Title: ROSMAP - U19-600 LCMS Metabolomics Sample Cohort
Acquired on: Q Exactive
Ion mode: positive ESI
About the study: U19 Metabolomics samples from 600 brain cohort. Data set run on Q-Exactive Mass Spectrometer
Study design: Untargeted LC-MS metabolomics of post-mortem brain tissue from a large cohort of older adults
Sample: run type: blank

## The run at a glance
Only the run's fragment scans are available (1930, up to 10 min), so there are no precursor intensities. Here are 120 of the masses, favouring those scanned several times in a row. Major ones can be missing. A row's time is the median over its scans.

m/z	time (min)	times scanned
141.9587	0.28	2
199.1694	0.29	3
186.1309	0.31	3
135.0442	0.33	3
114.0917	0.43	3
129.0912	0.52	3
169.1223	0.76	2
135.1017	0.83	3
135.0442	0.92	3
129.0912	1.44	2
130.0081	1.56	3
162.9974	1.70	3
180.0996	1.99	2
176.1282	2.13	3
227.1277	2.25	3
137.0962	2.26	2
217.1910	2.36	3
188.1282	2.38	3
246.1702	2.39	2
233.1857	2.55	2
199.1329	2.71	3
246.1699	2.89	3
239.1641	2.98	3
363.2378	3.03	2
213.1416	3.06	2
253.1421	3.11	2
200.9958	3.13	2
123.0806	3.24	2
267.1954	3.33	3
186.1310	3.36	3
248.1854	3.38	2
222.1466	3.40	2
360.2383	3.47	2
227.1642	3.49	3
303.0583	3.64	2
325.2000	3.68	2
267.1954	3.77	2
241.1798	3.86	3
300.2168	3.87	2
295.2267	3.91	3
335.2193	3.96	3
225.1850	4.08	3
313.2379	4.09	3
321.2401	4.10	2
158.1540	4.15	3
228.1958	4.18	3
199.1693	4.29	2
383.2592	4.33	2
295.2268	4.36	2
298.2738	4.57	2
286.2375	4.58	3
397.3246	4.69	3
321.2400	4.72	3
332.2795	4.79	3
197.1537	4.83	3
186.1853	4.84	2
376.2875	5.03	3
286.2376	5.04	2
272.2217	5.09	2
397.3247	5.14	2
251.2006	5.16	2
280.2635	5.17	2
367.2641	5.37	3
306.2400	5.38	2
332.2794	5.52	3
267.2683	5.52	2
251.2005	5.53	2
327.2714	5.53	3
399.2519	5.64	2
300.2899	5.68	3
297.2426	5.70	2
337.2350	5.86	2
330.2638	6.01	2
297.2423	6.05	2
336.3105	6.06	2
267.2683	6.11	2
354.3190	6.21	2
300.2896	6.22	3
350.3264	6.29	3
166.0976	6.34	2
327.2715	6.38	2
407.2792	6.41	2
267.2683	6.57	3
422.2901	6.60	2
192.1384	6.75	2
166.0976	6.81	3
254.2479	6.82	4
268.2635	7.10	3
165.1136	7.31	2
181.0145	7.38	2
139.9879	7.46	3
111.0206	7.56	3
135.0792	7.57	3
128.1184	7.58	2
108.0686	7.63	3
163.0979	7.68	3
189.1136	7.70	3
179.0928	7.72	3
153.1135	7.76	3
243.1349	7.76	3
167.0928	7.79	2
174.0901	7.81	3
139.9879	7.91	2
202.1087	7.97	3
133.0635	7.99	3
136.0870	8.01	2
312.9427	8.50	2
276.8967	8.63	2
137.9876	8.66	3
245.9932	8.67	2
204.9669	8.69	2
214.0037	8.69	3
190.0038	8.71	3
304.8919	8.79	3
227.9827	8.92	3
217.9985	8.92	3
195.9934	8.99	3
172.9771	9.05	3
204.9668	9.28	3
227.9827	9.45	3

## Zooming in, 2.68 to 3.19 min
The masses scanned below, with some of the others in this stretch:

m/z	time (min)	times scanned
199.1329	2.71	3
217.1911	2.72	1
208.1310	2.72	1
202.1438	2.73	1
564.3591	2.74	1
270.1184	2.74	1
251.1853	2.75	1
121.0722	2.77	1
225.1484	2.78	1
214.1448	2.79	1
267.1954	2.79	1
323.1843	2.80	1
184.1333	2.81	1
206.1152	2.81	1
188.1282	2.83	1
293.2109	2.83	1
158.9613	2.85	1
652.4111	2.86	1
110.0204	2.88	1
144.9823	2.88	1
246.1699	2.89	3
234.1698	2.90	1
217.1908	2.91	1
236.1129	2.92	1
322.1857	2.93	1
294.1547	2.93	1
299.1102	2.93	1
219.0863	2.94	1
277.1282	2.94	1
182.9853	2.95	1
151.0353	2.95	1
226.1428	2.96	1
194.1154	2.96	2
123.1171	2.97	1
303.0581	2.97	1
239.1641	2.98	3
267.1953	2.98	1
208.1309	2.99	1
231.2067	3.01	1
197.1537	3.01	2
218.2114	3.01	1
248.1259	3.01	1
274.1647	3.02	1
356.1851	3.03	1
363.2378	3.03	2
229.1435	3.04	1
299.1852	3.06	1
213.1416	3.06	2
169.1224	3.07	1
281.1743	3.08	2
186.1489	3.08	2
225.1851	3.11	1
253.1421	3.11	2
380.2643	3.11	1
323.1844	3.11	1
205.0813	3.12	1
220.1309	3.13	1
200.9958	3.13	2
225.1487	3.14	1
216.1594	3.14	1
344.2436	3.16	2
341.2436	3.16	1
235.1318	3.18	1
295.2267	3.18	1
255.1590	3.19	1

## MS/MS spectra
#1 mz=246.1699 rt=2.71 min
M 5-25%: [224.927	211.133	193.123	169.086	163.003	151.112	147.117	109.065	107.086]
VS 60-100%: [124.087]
Ion C12H24NO4+, likely [M+NH4]+ of C12H20O4; structure open.

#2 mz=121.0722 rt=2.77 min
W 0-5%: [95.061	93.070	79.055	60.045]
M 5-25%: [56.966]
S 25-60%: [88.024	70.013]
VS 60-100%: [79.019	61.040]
Tentative composition C2H9N4O2+. Much of the strong signal is not assigned to this ion.

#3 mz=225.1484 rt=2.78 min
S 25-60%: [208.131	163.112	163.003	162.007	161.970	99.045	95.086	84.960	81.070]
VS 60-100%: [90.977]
The ion is C13H21O3+. (p = 0.97).
Assigned peaks: 163.112 = C11H15O+ (C2H6O2 lost); 99.045 = C5H7O2+; 95.086 = C7H11+; 81.070 = C6H9+

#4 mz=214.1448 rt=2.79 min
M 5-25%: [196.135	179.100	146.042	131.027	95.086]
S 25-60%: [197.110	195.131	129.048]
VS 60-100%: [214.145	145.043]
Low-mass fragments fit 95.086 C7H11+. No confident formula. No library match.

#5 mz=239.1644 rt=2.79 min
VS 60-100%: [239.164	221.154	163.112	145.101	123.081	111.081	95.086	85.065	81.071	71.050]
Ion C14H23O3+, likely [M+H]+ of C14H22O3; structure open. (p = 0.92).
Assigned peaks: 239.164 = C14H23O3+ precursor; 221.154 = C14H21O2+ (H2O lost); 163.112 = C11H15O+ (C3H8O2 lost); 145.101 = C11H13+; 123.081 = C8H11O+; 111.081 = C7H11O+; 95.086 = C7H11+; 85.065 = C5H9O+; 81.071 = C6H9+; 71.050 = C4H7O+

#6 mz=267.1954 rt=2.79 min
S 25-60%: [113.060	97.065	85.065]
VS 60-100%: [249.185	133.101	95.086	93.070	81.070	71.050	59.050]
Ion C16H27O3+, likely [M+H]+ of C16H26O3; structure open. (p = 0.92).
Assigned peaks: 133.101 = C10H13+; 113.060 = C6H9O2+; 97.065 = C6H9O+; 95.086 = C7H11+; 93.070 = C7H9+; 85.065 = C5H9O+; 81.070 = C6H9+; 71.050 = C4H7O+; 59.050 = C3H7O+

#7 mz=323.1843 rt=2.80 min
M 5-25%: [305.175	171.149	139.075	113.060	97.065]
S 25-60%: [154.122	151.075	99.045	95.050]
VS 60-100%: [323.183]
Losses from the precursor: H2O to 305.175. Low-mass fragments fit 171.149 C9H19N2O+, 113.060 C6H9O2+, 99.045 C5H7O2+, 97.065 C6H9O+, 95.050 C6H7O+. No confident formula. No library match.

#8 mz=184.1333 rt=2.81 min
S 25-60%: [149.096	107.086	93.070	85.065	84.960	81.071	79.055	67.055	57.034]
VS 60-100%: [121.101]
The ion is C10H18NO2+. (p = 1.00).
Assigned peaks: 149.096 = C10H13O+ (H2O + NH3 lost); 121.101 = C9H13+ (CH5NO2 lost); 107.086 = C8H11+ (C2H7NO2 lost); 93.070 = C7H9+ (C3H9NO2 lost); 85.065 = C5H9O+ (C5H9NO lost); 81.071 = C6H9+; 79.055 = C6H7+; 67.055 = C5H7+; 57.034 = C3H5O+

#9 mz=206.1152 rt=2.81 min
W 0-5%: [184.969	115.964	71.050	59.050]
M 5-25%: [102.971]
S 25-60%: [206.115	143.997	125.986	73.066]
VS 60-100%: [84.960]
The ion is C10H17NNaO2+. This ion alone may not settle the call. Much of the strong signal is not assigned to this ion.

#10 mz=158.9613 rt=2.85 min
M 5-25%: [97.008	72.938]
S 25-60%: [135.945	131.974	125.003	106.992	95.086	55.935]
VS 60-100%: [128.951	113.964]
Reads as salt cluster ion. (p = 0.80)

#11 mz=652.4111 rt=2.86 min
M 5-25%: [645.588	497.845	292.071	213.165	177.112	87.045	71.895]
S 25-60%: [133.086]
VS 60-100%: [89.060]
Likely HO-PEG14-OH, OCCOCCOCCOCCOCCOCCOCCOCCOCCOCCOCCOCCOCCOCCO (C28H58O15, [M+NH4]+). (p = 0.84).
Assigned peaks: 213.165 = C16H21+; 177.112 = C8H17O4+ from *CCOCCOCCOCCO; 133.086 = C6H13O3+ from *CCOCCOCCO; 89.060 = C4H9O2+ from *CCOCCO; 87.045 = C4H7O2+
Chance of each structure for C28H58O15 [M+NH4]+: HO-PEG14-OH, OCCOCCOCCOCCOCCOCCOCCOCCOCCOCCOCCOCCOCCOCCO: 0.84; none of these: 0.16

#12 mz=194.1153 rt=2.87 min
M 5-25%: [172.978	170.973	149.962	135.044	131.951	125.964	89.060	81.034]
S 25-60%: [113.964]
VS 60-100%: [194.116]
Reads as inorganic or metal-containing ion. A better scan would help confirm this. (p = 0.78)

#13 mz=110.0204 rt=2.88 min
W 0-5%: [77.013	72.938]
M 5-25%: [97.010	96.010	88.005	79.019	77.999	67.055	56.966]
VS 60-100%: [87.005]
Reads as inorganic or metal-containing ion. A better scan would help confirm this. (p = 0.89)

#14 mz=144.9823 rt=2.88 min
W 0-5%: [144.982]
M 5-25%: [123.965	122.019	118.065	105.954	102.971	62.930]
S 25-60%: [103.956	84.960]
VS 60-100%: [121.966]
Reads as inorganic or metal-containing ion. (p = 0.80)

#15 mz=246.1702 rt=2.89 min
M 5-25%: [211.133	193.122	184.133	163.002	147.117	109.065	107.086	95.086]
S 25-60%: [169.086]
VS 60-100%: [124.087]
Ion C12H24NO4+, likely [M+NH4]+ of C12H20O4; structure open. (p = 0.91).
Assigned peaks: 211.133 = C12H19O3+ (H2O + NH3 lost); 193.122 = C12H17O2+ (2 H2O + NH3 lost); 184.133 = C10H18NO2+ (C2H6O2 lost); 169.086 = C9H13O3+; 147.117 = C11H15+; 109.065 = C7H9O+; 107.086 = C8H11+; 95.086 = C7H11+

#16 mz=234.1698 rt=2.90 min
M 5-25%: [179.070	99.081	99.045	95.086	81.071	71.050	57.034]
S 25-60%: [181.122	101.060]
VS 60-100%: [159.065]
Tentative composition C11H24NO4+. This ion alone may not settle the call. (p = 0.90).
Assigned peaks: 181.122 = C11H17O2+ (2 H2O + NH3 lost); 101.060 = C5H9O2+; 99.081 = C6H11O+; 99.045 = C5H7O2+; 95.086 = C7H11+; 81.071 = C6H9+; 71.050 = C4H7O+; 57.034 = C3H5O+

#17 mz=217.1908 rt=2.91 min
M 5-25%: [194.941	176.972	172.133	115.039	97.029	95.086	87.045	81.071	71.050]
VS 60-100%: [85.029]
Tentative composition C11H25N2O2+. This ion alone may not settle the call. (p = 0.76).
Assigned peaks: 172.133 = C9H18NO2+ (C2H7N lost); 97.029 = C5H5O2+; 95.086 = C7H11+; 87.045 = C4H7O2+; 85.029 = C4H5O2+; 81.071 = C6H9+; 71.050 = C4H7O+

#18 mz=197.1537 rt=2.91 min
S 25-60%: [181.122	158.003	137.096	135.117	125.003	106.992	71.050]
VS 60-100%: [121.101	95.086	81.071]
The ion is C12H21O2+. (p = 0.98).
Assigned peaks: 181.122 = C11H17O2+ (CH4 lost); 137.096 = C9H13O+ (C3H8O lost); 135.117 = C10H15+ (C2H6O2 lost); 121.101 = C9H13+ (C3H8O2 lost); 95.086 = C7H11+; 81.071 = C6H9+; 71.050 = C4H7O+

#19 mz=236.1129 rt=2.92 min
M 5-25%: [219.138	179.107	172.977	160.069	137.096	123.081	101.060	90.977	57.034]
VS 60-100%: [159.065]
The ion is C9H18NO6+. (p = 0.99).
Assigned peaks: 159.065 = C7H11O4+ (C2H7NO2 lost); 123.081 = C8H11O+; 101.060 = C5H9O2+; 57.034 = C3H5O+
Chance of each structure for C9H14O6 [M+NH4]+: triacetin, CC(=O)OCC(COC(C)=O)OC(C)=O: 0.25; none of these: 0.75

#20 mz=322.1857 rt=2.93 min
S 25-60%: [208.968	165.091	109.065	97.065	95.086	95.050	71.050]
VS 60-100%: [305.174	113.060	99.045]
Tentative composition C14H28NO7+. This spectrum alone may not be enough to confirm it. (p = 0.59).
Assigned peaks: 165.091 = C10H13O2+; 113.060 = C6H9O2+; 109.065 = C7H9O+; 99.045 = C5H7O2+; 97.065 = C6H9O+; 95.086 = C7H11+; 95.050 = C6H7O+; 71.050 = C4H7O+

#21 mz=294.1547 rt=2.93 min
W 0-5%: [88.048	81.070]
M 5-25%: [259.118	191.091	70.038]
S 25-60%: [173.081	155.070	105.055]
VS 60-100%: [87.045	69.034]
Tentatively 3R-[3R-(3R-Hydroxybutyryloxy)-butyryloxy)buteric acid, CC(O)CC(=O)OC(C)CC(=O)OC(C)CC(=O)O (C12H20O7, [M+NH4]+). (p = 0.70).
Assigned peaks: 259.118 = C12H19O6+ (H2O + NH3 lost); 191.091 = C8H15O5+; 173.081 = C8H13O4+; 155.070 = C8H11O3+; 105.055 = C4H9O3+; 87.045 = C4H7O2+; 69.034 = C4H5O+
Chance of each structure for C12H20O7 [M+NH4]+: 3R-[3R-(3R-Hydroxybutyryloxy)-butyryloxy)buteric acid, CC(O)CC(=O)OC(C)CC(=O)OC(C)CC(=O)O: 0.70; 2-[3-(4-hydroxybutanoyloxy)butanoyloxy]butanoic acid, CCC(OC(=O)CC(C)OC(=O)CCCO)C(=O)O: 0.04; none of these: 0.26

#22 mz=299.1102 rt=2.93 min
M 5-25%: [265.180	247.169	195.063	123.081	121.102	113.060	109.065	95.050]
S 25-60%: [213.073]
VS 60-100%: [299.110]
Appears at about the same time as scan 21, and the two masses fit one molecule, C12H20O7, as [M+NH4]+ there and [M+Na]+ here. That would make the ion C12H20NaO7+.
Assigned peaks: 299.110 = C12H20NaO7+ precursor; 213.073 = C8H14NaO5+ (C4H6O2 lost); 195.063 = C8H12NaO4+; 123.081 = C8H11O+; 121.102 = C9H13+; 113.060 = C6H9O2+; 109.065 = C7H9O+; 95.050 = C6H7O+

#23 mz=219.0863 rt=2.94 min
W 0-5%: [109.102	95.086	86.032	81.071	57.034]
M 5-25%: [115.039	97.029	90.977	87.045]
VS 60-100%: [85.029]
The ion is C9H15O6+. (p = 0.99).
Assigned peaks: 115.039 = C5H7O3+; 97.029 = C5H5O2+; 95.086 = C7H11+; 87.045 = C4H7O2+; 85.029 = C4H5O2+; 81.071 = C6H9+; 57.034 = C3H5O+

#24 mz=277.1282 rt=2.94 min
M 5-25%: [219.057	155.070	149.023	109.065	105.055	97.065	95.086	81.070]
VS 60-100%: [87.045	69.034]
Comes out with scan 21, and the two masses fit one molecule, C12H20O7, as [M+NH4]+ there and [M+H]+ here. The ion is then C12H21O7+.
Assigned peaks: 155.070 = C8H11O3+; 149.023 = C8H5O3+; 109.065 = C7H9O+; 105.055 = C4H9O3+; 97.065 = C6H9O+; 95.086 = C7H11+; 87.045 = C4H7O2+; 81.070 = C6H9+; 69.034 = C4H5O+
Chance of each structure for C12H20O7 [M+H]+: 3R-[3R-(3R-Hydroxybutyryloxy)-butyryloxy)buteric acid, CC(O)CC(=O)OC(C)CC(=O)OC(C)CC(=O)O: 0.10; none of these: 0.90

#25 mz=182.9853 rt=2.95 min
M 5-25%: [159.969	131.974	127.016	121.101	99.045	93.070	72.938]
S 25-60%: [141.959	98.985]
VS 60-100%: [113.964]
Reads as inorganic or metal-containing ion. (p = 0.80)

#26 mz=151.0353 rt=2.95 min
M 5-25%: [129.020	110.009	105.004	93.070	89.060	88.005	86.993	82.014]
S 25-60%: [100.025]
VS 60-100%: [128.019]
Probably not a sample metabolite as such: magnesium adduct ion, MgC5H7N2O2+. (p = 0.79)

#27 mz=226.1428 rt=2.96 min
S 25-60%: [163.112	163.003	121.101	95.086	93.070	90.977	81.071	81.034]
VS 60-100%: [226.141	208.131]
Low-mass fragments fit 163.112 C11H15O+, 121.101 C9H13+, 95.086 C7H11+, 93.070 C7H9+, 81.071 C6H9+, 81.034 C5H5O+. No confident formula. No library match.

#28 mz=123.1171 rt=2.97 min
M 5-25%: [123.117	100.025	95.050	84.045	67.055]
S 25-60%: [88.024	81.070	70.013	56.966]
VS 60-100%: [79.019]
Tentative composition C9H15+. Much of the strong signal is not assigned to this ion.

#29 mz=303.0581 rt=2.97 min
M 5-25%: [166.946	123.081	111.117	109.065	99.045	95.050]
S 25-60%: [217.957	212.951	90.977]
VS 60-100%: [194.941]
Low-mass fragments fit 123.081 C8H11O+, 109.065 C7H9O+, 99.045 C5H7O2+, 95.050 C6H7O+. No confident formula. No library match.

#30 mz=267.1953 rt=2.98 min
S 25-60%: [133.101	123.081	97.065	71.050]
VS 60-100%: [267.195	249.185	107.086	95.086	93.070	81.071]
Ion C16H27O3+, likely [M+H]+ of C16H26O3; structure open. (p = 0.81).
Assigned peaks: 267.195 = C16H27O3+ precursor; 249.185 = C16H25O2+ (H2O lost); 133.101 = C10H13+; 123.081 = C8H11O+; 107.086 = C8H11+; 97.065 = C6H9O+; 95.086 = C7H11+; 93.070 = C7H9+; 81.071 = C6H9+; 71.050 = C4H7O+

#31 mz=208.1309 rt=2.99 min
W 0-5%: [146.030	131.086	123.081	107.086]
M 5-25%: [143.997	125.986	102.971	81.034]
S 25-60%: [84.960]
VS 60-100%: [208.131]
No confident formula. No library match.

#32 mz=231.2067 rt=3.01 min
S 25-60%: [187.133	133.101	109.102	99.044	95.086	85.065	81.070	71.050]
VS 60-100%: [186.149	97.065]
Losses from the precursor: C2H7N to 186.149. Low-mass fragments fit 85.065 C5H9O+, 71.050 C4H7O+. No confident formula. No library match.

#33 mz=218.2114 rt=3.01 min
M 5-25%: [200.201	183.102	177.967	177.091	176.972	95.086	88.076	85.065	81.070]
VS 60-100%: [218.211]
Tentative composition C12H28NO2+.

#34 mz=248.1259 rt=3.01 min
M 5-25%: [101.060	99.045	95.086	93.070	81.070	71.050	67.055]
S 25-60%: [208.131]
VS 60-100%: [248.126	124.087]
Low-mass fragments fit 124.087 C6H10N3+, 101.060 C5H9O2+, 99.045 C5H7O2+, 95.086 C7H11+, 93.070 C7H9+, 81.070 C6H9+, 71.050 C4H7O+, 67.055 C5H7+. No confident formula. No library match.

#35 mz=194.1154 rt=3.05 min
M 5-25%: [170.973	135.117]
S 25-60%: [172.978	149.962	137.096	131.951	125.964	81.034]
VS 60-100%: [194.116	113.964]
The ion is C9H17NNaO2+. This ion alone may not settle the call. Much of the strong signal is not assigned to this ion.

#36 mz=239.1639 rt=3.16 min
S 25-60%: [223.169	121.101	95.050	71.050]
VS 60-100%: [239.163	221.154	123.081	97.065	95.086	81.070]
The ion is C14H23O3+. (p = 1.00).
Assigned peaks: 239.163 = C14H23O3+ precursor; 221.154 = C14H21O2+ (H2O lost); 123.081 = C8H11O+; 121.101 = C9H13+; 97.065 = C6H9O+; 95.086 = C7H11+; 95.050 = C6H7O+; 81.070 = C6H9+; 71.050 = C4H7O+

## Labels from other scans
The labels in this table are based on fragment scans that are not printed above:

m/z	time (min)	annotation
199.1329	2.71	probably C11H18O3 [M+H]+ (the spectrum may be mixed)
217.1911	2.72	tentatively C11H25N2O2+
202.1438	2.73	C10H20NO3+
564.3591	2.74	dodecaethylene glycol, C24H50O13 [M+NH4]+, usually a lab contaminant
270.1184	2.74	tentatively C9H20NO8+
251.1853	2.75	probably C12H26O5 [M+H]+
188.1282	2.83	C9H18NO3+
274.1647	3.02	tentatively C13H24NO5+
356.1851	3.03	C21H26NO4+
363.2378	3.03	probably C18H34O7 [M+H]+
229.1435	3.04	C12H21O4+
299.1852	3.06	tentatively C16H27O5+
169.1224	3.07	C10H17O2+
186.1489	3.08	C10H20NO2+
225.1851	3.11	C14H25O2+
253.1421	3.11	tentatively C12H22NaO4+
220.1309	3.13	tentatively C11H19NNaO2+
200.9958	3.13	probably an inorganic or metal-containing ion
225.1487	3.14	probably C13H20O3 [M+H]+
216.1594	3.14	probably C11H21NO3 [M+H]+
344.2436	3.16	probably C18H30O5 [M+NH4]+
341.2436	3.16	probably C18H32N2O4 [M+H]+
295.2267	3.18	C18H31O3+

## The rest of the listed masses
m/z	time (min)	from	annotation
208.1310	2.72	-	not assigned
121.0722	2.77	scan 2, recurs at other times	tentatively C2H9N4O2+ (the spectrum may be mixed) (perhaps background, or a peak's tail)
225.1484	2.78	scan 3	C13H21O3+
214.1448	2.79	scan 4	not assigned
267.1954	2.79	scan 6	probably C16H26O3 [M+H]+
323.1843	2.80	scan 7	not assigned
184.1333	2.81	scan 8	C10H18NO2+
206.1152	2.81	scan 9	probably C10H17NNaO2+ (the spectrum may be mixed)
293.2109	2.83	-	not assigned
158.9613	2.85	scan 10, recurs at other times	probably a salt cluster ion (perhaps background, or a peak's tail)
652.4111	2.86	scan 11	likely HO-PEG14-OH, C28H58O15 [M+NH4]+, usually a lab contaminant
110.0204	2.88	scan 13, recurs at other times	probably an inorganic or metal-containing ion (perhaps background, or a peak's tail)
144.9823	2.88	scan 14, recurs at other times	probably an inorganic or metal-containing ion (perhaps background, or a peak's tail)
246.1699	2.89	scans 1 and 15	probably C12H20O4 [M+NH4]+
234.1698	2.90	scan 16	tentatively C11H24NO4+
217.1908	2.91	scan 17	tentatively C11H25N2O2+
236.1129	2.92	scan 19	C9H18NO6+
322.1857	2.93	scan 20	tentatively C14H28NO7+
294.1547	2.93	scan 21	tentatively 3R-[3R-(3R-Hydroxybutyryloxy)-butyryloxy)buteric acid, C12H20O7 [M+NH4]+
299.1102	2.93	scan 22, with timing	probably [M+Na]+ of the molecule that gives 294.1547 (C12H20O7)
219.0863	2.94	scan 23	C9H15O6+
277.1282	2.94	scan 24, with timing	probably [M+H]+ of the molecule that gives 294.1547 (C12H20O7)
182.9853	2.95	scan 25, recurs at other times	probably an inorganic or metal-containing ion (perhaps background, or a peak's tail)
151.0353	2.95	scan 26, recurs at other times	probably a magnesium adduct ion (perhaps background, or a peak's tail)
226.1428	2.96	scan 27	not assigned
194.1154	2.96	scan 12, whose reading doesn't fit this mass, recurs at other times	not assigned (perhaps background, or a peak's tail)
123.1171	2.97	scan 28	tentatively C9H15+ (the spectrum may be mixed)
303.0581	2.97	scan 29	not assigned
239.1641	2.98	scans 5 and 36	probably C14H22O3 [M+H]+
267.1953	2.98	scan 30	probably C16H26O3 [M+H]+
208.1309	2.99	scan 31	not assigned
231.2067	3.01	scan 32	not assigned
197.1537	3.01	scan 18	C12H21O2+
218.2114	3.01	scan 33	tentatively C12H28NO2+
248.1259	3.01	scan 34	not assigned
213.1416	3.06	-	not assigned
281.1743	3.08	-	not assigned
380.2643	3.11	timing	probably [M+NH4]+ of the molecule that gives 363.2378 (C18H34O7)
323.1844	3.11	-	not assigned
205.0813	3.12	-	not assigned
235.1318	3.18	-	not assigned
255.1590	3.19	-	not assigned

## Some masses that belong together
- At 2.93 min, 3 masses probably come from one molecule, tentatively 3R-[3R-(3R-Hydroxybutyryloxy)-butyryloxy)buteric acid (C12H20O7): 294.1547 [M+NH4]+, 277.1282 [M+H]+ and 299.1102 [M+Na]+.
- At 3.03 min, 2 masses probably come from one molecule, C18H34O7: 363.2378 [M+H]+ and 380.2643 [M+NH4]+.